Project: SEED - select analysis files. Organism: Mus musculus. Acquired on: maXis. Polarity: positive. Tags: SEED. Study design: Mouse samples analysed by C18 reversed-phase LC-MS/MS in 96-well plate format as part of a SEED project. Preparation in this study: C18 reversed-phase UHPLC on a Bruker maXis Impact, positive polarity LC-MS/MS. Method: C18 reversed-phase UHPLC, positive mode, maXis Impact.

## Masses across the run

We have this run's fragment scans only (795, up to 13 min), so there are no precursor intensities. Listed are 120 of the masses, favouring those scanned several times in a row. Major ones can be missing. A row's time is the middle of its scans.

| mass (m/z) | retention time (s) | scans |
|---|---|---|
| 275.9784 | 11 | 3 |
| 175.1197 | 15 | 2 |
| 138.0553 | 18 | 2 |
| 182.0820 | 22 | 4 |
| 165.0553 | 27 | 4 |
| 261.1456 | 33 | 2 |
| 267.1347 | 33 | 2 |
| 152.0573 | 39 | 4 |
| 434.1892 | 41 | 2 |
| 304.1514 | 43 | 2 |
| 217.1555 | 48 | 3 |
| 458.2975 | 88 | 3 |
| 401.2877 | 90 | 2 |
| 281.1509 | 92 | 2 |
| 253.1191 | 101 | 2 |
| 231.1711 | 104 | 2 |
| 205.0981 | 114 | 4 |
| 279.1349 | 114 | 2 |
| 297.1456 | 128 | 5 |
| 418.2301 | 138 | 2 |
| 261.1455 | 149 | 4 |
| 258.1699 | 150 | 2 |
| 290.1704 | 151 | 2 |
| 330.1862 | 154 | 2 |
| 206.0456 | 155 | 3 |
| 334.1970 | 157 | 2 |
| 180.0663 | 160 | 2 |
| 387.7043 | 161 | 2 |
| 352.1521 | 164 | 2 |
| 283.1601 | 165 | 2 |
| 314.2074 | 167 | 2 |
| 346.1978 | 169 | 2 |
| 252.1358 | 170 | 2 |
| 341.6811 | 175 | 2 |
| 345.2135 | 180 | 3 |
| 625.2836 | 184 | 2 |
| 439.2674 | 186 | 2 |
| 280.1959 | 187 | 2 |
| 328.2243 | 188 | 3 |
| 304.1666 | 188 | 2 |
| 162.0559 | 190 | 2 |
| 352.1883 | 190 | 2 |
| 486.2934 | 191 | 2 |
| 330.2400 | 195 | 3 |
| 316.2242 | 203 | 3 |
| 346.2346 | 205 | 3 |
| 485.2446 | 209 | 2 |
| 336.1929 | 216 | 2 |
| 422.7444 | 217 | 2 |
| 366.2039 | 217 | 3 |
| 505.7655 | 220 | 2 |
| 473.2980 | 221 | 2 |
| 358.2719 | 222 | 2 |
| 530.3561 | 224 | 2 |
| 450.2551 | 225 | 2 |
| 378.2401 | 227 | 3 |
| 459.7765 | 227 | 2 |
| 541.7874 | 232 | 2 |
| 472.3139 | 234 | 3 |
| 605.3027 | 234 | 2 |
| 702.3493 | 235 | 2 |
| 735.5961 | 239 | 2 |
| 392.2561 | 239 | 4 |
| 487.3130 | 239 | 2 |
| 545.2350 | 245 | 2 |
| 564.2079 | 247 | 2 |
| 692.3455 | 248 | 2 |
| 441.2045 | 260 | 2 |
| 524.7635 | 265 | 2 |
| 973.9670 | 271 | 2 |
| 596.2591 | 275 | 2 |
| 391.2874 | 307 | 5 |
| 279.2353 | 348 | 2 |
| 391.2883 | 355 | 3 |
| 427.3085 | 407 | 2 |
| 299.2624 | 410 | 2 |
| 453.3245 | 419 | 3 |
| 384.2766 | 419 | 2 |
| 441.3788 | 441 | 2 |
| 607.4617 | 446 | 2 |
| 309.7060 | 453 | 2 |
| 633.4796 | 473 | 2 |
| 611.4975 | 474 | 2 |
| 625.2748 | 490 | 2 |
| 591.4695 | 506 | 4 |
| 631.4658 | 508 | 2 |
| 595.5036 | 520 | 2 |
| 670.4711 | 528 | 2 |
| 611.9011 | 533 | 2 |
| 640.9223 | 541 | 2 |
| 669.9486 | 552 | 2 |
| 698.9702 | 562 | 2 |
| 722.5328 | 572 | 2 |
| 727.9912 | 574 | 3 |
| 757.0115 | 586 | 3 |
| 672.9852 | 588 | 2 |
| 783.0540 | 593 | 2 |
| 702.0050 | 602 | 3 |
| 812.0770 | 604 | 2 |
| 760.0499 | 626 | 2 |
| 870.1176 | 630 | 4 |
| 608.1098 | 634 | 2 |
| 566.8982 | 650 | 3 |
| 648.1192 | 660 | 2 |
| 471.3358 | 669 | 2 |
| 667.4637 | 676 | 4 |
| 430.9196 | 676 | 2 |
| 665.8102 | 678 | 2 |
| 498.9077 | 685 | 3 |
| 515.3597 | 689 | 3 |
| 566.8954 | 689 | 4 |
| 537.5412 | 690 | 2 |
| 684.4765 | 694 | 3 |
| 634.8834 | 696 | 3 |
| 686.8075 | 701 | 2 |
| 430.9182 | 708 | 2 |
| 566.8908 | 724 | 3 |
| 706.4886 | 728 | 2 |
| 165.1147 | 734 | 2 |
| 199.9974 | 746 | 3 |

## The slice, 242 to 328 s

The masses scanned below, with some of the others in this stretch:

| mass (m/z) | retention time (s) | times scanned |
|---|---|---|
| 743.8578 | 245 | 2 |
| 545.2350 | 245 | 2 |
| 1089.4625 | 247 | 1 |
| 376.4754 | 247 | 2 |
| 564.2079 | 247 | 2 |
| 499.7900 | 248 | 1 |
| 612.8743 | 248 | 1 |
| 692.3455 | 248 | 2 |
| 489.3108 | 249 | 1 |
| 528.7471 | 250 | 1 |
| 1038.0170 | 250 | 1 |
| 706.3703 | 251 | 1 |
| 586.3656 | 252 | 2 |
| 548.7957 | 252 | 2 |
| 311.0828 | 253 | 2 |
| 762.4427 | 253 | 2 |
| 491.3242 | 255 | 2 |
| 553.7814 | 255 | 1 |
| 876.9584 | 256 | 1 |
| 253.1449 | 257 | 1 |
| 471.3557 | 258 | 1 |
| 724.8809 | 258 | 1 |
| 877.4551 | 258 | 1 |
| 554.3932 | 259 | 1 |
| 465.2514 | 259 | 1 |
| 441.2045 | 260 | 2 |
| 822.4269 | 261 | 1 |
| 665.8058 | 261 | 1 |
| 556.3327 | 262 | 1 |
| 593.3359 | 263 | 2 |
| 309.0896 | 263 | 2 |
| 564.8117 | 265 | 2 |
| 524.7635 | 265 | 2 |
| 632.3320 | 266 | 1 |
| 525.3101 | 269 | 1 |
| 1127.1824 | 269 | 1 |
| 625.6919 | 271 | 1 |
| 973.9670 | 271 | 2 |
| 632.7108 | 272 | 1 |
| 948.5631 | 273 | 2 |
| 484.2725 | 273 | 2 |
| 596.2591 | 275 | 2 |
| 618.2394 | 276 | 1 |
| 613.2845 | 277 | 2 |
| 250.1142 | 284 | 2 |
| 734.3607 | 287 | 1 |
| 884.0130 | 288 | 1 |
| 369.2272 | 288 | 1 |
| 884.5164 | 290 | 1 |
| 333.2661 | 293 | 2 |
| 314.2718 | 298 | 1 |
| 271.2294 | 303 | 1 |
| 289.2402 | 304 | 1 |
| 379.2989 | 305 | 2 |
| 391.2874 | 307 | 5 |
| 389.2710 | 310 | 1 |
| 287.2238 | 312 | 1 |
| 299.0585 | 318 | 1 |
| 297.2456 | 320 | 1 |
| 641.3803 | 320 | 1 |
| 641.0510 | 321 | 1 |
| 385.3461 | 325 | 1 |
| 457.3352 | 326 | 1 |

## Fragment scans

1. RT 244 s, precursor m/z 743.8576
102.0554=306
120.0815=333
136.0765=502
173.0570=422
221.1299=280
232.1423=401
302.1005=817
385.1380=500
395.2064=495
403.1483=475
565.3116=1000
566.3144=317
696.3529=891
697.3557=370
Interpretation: Low-mass fragments fit 102.0554 C4H8NO2+. No confident formula. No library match.

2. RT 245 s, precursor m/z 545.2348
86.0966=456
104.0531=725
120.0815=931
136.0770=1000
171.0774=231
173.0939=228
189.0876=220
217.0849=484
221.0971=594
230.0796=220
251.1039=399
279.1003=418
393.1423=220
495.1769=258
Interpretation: Low-mass fragments fit 86.0966 C5H12N+. Ranked ion formulas (unconfirmed): C28H37N2O7S+, score 0.08. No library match.

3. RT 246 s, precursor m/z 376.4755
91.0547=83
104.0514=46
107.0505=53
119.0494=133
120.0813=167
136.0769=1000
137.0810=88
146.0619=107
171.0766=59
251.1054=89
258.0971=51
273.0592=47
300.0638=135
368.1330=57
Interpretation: Low-mass fragments fit 91.0547 C7H7+. No confident formula. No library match.

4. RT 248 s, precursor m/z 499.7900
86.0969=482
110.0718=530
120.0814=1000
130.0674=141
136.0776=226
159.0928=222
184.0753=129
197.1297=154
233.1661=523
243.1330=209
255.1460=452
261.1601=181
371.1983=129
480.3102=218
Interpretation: Low-mass fragments fit 136.0776 C8H10NO+, 86.0969 C5H12N+. No confident formula. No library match.

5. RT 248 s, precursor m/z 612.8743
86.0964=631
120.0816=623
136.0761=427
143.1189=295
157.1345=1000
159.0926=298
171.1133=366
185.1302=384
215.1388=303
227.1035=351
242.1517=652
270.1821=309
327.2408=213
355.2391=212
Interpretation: Low-mass fragments fit 86.0964 C5H12N+. No confident formula. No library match.

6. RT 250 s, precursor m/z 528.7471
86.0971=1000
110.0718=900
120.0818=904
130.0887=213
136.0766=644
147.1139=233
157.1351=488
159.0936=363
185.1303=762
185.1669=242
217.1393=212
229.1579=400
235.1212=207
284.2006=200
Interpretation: Low-mass fragments fit 86.0971 C5H12N+. No confident formula. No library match.

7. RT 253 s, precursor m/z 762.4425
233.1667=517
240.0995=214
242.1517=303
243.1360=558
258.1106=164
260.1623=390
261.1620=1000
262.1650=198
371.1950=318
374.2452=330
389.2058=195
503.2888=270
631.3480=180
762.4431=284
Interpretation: C37H60N7O10+; most likely C37H59N7O10 as [M+H]+. No structure assigned. Estimated probability 0.97.
Peak formulas, by exact mass:
233.1667 = C14H21N2O+
242.1517 = C11H20N3O3+
261.1620 = C15H21N2O2+
762.4431 = C37H60N7O10+ precursor

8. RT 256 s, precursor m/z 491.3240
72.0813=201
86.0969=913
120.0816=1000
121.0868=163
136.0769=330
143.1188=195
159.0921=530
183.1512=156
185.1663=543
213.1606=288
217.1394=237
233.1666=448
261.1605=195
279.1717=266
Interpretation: C26H43N4O5+; most likely C26H42N4O5 as [M+H]+. No structure assigned. Estimated probability 0.94.
Peak formulas, by exact mass:
72.0813 = C4H10N+
86.0969 = C5H12N+
136.0769 = C8H10NO+
143.1188 = C7H15N2O+
159.0921 = C10H11N2+
183.1512 = C10H19N2O+
185.1663 = C10H21N2O+
213.1606 = C11H21N2O2+
233.1666 = C14H21N2O+
261.1605 = C15H21N2O2+
279.1717 = C15H23N2O3+

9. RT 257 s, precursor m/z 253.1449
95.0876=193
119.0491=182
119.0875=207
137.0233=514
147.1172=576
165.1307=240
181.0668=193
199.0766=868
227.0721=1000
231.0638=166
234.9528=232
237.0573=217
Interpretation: Ion formula probably C14H21O4+. This ion alone may not settle the call. Much of the strong signal is not assigned to this ion.

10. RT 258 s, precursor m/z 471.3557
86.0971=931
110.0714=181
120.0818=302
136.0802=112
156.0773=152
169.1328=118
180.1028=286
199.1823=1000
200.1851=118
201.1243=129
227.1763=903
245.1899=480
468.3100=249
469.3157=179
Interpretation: C24H47N4O5+; most likely C24H46N4O5 as [M+H]+. No structure assigned. Estimated probability 0.93.
Peak formulas, by exact mass:
86.0971 = C5H12N+
110.0714 = C5H8N3+
156.0773 = C6H10N3O2+
180.1028 = C10H14NO2+
199.1823 = C11H23N2O+
201.1243 = C9H17N2O3+
227.1763 = C12H23N2O2+

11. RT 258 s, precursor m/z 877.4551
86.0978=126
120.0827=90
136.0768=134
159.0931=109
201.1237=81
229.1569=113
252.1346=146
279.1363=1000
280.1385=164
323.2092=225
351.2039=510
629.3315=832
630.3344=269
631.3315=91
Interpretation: Low-mass fragments fit 86.0978 C5H12N+. No confident formula. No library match.

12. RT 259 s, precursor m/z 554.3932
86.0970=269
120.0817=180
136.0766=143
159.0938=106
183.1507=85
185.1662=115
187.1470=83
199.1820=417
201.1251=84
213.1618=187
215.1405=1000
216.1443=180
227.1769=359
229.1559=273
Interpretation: C28H52N5O6+; most likely C28H51N5O6 as [M+H]+. No structure assigned. Estimated probability 0.86. Class: Polypeptides.
Peak formulas, by exact mass:
86.0970 = C5H12N+
136.0766 = C8H10NO+
159.0938 = C10H11N2+
183.1507 = C10H19N2O+
185.1662 = C10H21N2O+
199.1820 = C11H23N2O+
201.1251 = C9H17N2O3+
213.1618 = C11H21N2O2+
215.1405 = C10H19N2O3+
227.1769 = C12H23N2O2+
229.1559 = C11H21N2O3+

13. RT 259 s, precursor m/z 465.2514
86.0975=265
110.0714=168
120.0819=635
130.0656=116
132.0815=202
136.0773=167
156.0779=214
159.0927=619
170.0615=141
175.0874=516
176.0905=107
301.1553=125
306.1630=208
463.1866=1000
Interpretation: Ion formula C26H33N4O4+; adduct and structure open. Estimated probability 1.00.
Peak formulas, by exact mass:
86.0975 = C5H12N+
110.0714 = C5H8N3+
130.0656 = C9H8N+
132.0815 = C9H10N+
136.0773 = C8H10NO+
156.0779 = C6H10N3O2+
159.0927 = C10H11N2+
170.0615 = C11H8NO+
175.0874 = C10H11N2O+
301.1553 = C17H21N2O3+ (loss of C9H12N2O)
306.1630 = C19H20N3O+ (loss of C7H13NO3)

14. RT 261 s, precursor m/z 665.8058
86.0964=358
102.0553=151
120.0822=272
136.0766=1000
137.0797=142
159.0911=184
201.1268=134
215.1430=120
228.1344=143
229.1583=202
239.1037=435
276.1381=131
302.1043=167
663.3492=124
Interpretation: Low-mass fragments fit 102.0553 C4H8NO2+, 86.0964 C5H12N+. No confident formula. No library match.

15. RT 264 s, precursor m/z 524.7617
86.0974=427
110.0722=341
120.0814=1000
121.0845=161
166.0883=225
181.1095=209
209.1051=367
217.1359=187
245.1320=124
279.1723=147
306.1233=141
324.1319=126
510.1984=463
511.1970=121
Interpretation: Low-mass fragments fit 86.0974 C5H12N+. No confident formula. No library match.

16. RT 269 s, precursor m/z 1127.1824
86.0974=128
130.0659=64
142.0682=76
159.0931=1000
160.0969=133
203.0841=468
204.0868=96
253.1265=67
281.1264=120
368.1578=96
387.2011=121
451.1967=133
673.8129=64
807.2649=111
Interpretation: Low-mass fragments fit 130.0659 C9H8N+, 86.0974 C5H12N+. No confident formula. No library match.

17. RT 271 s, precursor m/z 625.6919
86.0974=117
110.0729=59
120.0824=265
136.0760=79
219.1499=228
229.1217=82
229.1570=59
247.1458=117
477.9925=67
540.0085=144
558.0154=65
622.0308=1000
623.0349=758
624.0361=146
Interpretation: Low-mass fragments fit 86.0974 C5H12N+. No confident formula. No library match.

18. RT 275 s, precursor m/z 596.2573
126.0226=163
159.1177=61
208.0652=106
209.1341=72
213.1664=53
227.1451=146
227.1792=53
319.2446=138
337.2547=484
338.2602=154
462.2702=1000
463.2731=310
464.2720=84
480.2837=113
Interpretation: [M+H]+ of C26H45NO10S2; a weak lead is 3-Sulfocholyltaurine, CC(CCC(=O)NCCS(=O)(=O)O)C1CCC2C3C(O)CC4CC(OS(=O)(=O)O)CCC4(C)C3CC(O)C12C or something close to it. Estimated probability 0.52. Class: Steroids and steroid derivatives.
Structure candidates for C26H45NO10S2 [M+H]+, most likely first:
3-Sulfocholyltaurine, CC(CCC(=O)NCCS(=O)(=O)O)C1CCC2C3C(O)CC4CC(OS(=O)(=O)O)CCC4(C)C3CC(O)C12C: 40%
CC(CCC(=O)NCCS(=O)(=O)O)C1CCC2C3C(OS(=O)(=O)O)CC4CC(O)CCC4(C)C3CC(O)C12C: 13%
CC(CCC(=O)NCCS(=O)(=O)O)C1CCC2C3C(OS(=O)(=O)O)C(O)C4CC(O)CCC4(C)C3CCC12C: 6%
not listed: 41%
Peak formulas, by exact mass:
126.0226 = C2H8NO3S+
159.1177 = C12H15+
208.0652 = C7H14NO4S+
209.1341 = C16H17+
213.1664 = C16H21+
227.1451 = C16H19O+
227.1792 = C17H23+
337.2547 = C24H33O+

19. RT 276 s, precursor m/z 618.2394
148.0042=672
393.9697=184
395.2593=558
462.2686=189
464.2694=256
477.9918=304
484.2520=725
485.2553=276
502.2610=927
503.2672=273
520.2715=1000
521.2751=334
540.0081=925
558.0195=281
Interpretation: Comes out with scan 18, and the two masses fit one molecule, C26H45NO10S2, as [M+H]+ there and [M+Na]+ here. That would make the ion C26H45NNaO10S2+.
Structure candidates for C26H45NO10S2 [M+Na]+, most likely first:
3-Sulfocholyltaurine, CC(CCC(=O)NCCS(=O)(=O)O)C1CCC2C3C(O)CC4CC(OS(=O)(=O)O)CCC4(C)C3CC(O)C12C: 8%
CC(CCC(=O)NCCS(=O)(=O)O)C1CCC2C3C(OS(=O)(=O)O)CC4CC(O)CCC4(C)C3CC(O)C12C: 3%
not listed: 89%
Peak formulas, by exact mass:
520.2715 = C26H43NNaO6S+ (loss of H2O4S)

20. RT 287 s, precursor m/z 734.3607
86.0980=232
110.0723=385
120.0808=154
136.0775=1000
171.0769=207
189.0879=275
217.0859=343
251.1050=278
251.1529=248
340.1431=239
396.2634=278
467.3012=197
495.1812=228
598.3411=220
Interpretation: Low-mass fragments fit 136.0775 C8H10NO+, 86.0980 C5H12N+. No confident formula. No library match.

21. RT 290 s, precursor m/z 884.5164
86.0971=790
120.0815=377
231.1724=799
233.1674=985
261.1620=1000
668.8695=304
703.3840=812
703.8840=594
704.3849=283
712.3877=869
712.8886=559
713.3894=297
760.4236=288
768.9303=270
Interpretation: Low-mass fragments fit 86.0971 C5H12N+. No confident formula. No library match.

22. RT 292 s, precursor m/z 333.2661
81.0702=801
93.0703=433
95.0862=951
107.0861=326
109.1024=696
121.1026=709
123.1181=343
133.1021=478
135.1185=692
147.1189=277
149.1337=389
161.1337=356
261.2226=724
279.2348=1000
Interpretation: Level 3: related to the [M+H]+ ion of 8-hydroxy-8-(3-octyloxiran-2-yl)octanoic acid, CCCCCCCCC1OC1C(O)CCCCCCC(=O)O, with +H2O (+18.0106 Da). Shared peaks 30, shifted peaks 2. Ion formula C18H37O5+. Reads as water added: a hydrated form, or a less dehydrated ion of the same compound. The scaffold is a hypothesis.
Peak formulas, by exact mass:
81.0702 = C6H9+
93.0703 = C7H9+
95.0862 = C7H11+
107.0861 = C8H11+
109.1024 = C8H13+
121.1026 = C9H13+
123.1181 = C9H15+
135.1185 = C10H15+
147.1189 = C11H15+
149.1337 = C11H17+
161.1337 = C12H17+
261.2226 = C18H29O+
279.2348 = C18H31O2+ (loss of 3 H2O)

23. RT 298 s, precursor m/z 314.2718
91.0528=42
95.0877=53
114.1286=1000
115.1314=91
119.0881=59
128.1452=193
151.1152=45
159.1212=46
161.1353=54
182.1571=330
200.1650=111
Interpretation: Ion formula probably C18H36NO3+. A better scan would help confirm this. Estimated probability 0.86.
Peak formulas, by exact mass:
114.1286 = C7H16N+
128.1452 = C8H18N+ (loss of C10H18O3)
200.1650 = C11H22NO2+ (loss of C7H14O)

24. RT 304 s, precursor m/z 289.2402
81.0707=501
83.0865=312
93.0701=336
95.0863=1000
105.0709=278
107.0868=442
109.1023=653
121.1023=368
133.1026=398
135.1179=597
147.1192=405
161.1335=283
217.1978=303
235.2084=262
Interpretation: C16H33O4+; most likely C16H32O4 as [M+H]+. No structure assigned. Estimated probability 1.00.
Structure candidates for C16H32O4 [M+H]+, most likely first:
9,16-dihydroxy-palmitic acid, O=C(O)CCCCCCCC(O)CCCCCCCO: 6%
10,16-dihydroxyhexadecanoic acid, O=C(O)CCCCCCCCC(O)CCCCCCO: 5%
8,16-dihydroxyhexadecanoic acid, O=C(O)CCCCCCC(O)CCCCCCCCO: 4%
not listed: 85%
Peak formulas, by exact mass:
81.0707 = C6H9+
83.0865 = C6H11+
93.0701 = C7H9+
95.0863 = C7H11+
105.0709 = C8H9+
107.0868 = C8H11+
109.1023 = C8H13+
121.1023 = C9H13+
133.1026 = C10H13+
135.1179 = C10H15+
217.1978 = C16H25+
235.2084 = C16H27O+ (loss of 3 H2O)

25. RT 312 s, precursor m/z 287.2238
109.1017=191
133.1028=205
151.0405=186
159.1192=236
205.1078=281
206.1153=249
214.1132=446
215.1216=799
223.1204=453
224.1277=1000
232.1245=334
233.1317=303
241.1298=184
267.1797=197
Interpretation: Low-mass fragments fit 109.1017 C8H13+. No confident formula. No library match.

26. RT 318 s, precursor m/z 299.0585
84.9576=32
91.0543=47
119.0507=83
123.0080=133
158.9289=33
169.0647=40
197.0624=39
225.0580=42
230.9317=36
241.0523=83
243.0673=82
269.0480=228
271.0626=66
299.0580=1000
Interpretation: Tentatively Irilone, O=c1c(-c2ccc(O)cc2)coc2cc3c(c(O)c12)OCO3 (C16H10O6, [M+H]+). Estimated probability 0.63.
Structure candidates for C16H10O6 [M+H]+, most likely first:
Irilone, O=c1c(-c2ccc(O)cc2)coc2cc3c(c(O)c12)OCO3: 63%
8,9-dihydroxy-7-phenyl-[1,3]dioxolo[4,5-g]chromen-6-one, O=c1oc2cc3c(c(O)c2c(O)c1-c1ccccc1)OCO3: 3%
not listed: 34%
Peak formulas, by exact mass:
119.0507 = C8H7O+ (loss of C8H4O5)
169.0647 = C12H9O+ (loss of C4H2O5)
197.0624 = C13H9O2+ (loss of C3H2O4)
241.0523 = C14H9O4+ (loss of C2H2O2)
243.0673 = C14H11O4+ (loss of C2O2)
269.0480 = C15H9O5+ (loss of CH2O)
271.0626 = C15H11O5+ (loss of CO)
299.0580 = C16H11O6+ precursor

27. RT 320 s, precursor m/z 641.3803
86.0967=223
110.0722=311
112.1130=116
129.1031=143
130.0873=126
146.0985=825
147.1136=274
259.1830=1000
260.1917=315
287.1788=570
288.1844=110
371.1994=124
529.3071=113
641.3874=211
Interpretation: Low-mass fragments fit 146.0985 C10H12N+, 112.1130 C7H14N+, 86.0967 C5H12N+. No confident formula. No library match.

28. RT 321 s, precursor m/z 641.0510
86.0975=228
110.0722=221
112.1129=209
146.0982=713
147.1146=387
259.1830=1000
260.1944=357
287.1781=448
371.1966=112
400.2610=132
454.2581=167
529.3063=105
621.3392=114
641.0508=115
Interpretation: Low-mass fragments fit 146.0982 C10H12N+, 112.1129 C7H14N+, 86.0975 C5H12N+. No confident formula. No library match.

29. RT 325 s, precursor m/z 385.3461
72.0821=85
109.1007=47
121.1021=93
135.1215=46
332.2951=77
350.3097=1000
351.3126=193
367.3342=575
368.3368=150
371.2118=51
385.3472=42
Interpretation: C22H45N2O3+; most likely C22H44N2O3 as [M+H]+. No structure assigned. Estimated probability 0.95.
Peak formulas, by exact mass:
72.0821 = C4H10N+
109.1007 = C8H13+
121.1021 = C9H13+
332.2951 = C22H38NO+ (loss of 2 H2O + NH3)
350.3097 = C22H40NO2+ (loss of H2O + NH3)
367.3342 = C22H43N2O2+ (loss of H2O)
385.3472 = C22H45N2O3+ precursor

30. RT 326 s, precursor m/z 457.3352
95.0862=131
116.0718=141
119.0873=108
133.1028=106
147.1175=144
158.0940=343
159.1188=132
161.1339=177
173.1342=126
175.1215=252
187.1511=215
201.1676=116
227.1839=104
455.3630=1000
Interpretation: Ion formula probably C29H45O4+. Much of the strong signal is not assigned to this ion.

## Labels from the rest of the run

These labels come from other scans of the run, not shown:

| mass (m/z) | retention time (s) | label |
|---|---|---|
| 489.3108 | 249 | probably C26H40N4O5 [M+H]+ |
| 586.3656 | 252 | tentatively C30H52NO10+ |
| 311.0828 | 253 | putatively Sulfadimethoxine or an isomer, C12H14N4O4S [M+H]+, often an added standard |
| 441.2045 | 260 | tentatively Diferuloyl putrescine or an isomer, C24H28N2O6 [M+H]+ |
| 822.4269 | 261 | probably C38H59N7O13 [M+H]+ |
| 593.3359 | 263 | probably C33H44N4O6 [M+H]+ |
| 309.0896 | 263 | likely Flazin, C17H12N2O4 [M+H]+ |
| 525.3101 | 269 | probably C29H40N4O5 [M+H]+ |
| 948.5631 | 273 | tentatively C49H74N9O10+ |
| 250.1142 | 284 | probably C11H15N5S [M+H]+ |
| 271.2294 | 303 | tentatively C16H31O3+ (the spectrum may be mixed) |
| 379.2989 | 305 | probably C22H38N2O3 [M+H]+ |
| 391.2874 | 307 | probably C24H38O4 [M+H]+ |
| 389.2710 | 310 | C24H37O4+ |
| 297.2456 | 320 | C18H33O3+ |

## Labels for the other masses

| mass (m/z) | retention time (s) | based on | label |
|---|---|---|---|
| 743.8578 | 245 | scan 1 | not assigned |
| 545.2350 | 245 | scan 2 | not assigned |
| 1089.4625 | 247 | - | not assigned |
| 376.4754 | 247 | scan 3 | not assigned |
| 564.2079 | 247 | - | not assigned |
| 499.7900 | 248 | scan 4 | not assigned |
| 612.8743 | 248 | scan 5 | not assigned |
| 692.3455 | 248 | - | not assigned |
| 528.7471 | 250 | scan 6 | not assigned |
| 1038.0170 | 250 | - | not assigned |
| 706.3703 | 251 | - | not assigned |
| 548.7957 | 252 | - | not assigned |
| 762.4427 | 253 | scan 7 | probably C37H59N7O10 [M+H]+ |
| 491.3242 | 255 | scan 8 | probably C26H42N4O5 [M+H]+ |
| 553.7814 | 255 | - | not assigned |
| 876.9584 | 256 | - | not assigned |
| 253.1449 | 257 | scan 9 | tentatively C14H21O4+ (the spectrum may be mixed) |
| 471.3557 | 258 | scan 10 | probably C24H46N4O5 [M+H]+ |
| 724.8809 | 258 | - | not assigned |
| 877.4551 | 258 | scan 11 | not assigned |
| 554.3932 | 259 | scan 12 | probably C28H51N5O6 [M+H]+ |
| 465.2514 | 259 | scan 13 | C26H33N4O4+ |
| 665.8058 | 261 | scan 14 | not assigned |
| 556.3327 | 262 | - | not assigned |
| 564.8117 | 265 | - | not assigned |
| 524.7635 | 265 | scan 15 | not assigned |
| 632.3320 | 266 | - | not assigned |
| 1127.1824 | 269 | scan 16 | not assigned |
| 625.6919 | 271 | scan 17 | not assigned |
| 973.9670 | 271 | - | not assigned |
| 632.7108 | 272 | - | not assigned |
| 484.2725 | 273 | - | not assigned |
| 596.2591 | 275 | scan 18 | tentatively 3-Sulfocholyltaurine or an isomer, C26H45NO10S2 [M+H]+ |
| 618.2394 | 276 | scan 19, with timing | probably [M+Na]+ of the molecule that gives 596.2591 (tentatively 3-Sulfocholyltaurine or an isomer) |
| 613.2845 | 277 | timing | probably [M+NH4]+ of the molecule that gives 596.2591 (tentatively 3-Sulfocholyltaurine or an isomer) |
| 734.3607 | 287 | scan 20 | not assigned |
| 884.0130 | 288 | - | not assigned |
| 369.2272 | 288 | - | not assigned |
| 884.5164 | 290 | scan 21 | not assigned |
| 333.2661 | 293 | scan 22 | C18H37O5+ |
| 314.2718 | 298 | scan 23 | tentatively C18H36NO3+ |
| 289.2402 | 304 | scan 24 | probably C16H32O4 [M+H]+ |
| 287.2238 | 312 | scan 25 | not assigned |
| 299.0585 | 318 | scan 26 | tentatively Irilone, C16H10O6 [M+H]+ |
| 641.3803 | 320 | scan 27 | not assigned |
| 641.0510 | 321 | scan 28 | not assigned |
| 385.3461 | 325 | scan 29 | probably C22H44N2O3 [M+H]+ |
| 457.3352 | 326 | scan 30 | tentatively C29H45O4+ (the spectrum may be mixed) |

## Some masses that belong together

- At 275 s, 3 masses probably come from one molecule, tentatively 3-Sulfocholyltaurine or an isomer (C26H45NO10S2): 596.2591 [M+H]+, 618.2394 [M+Na]+ and 613.2845 [M+NH4]+.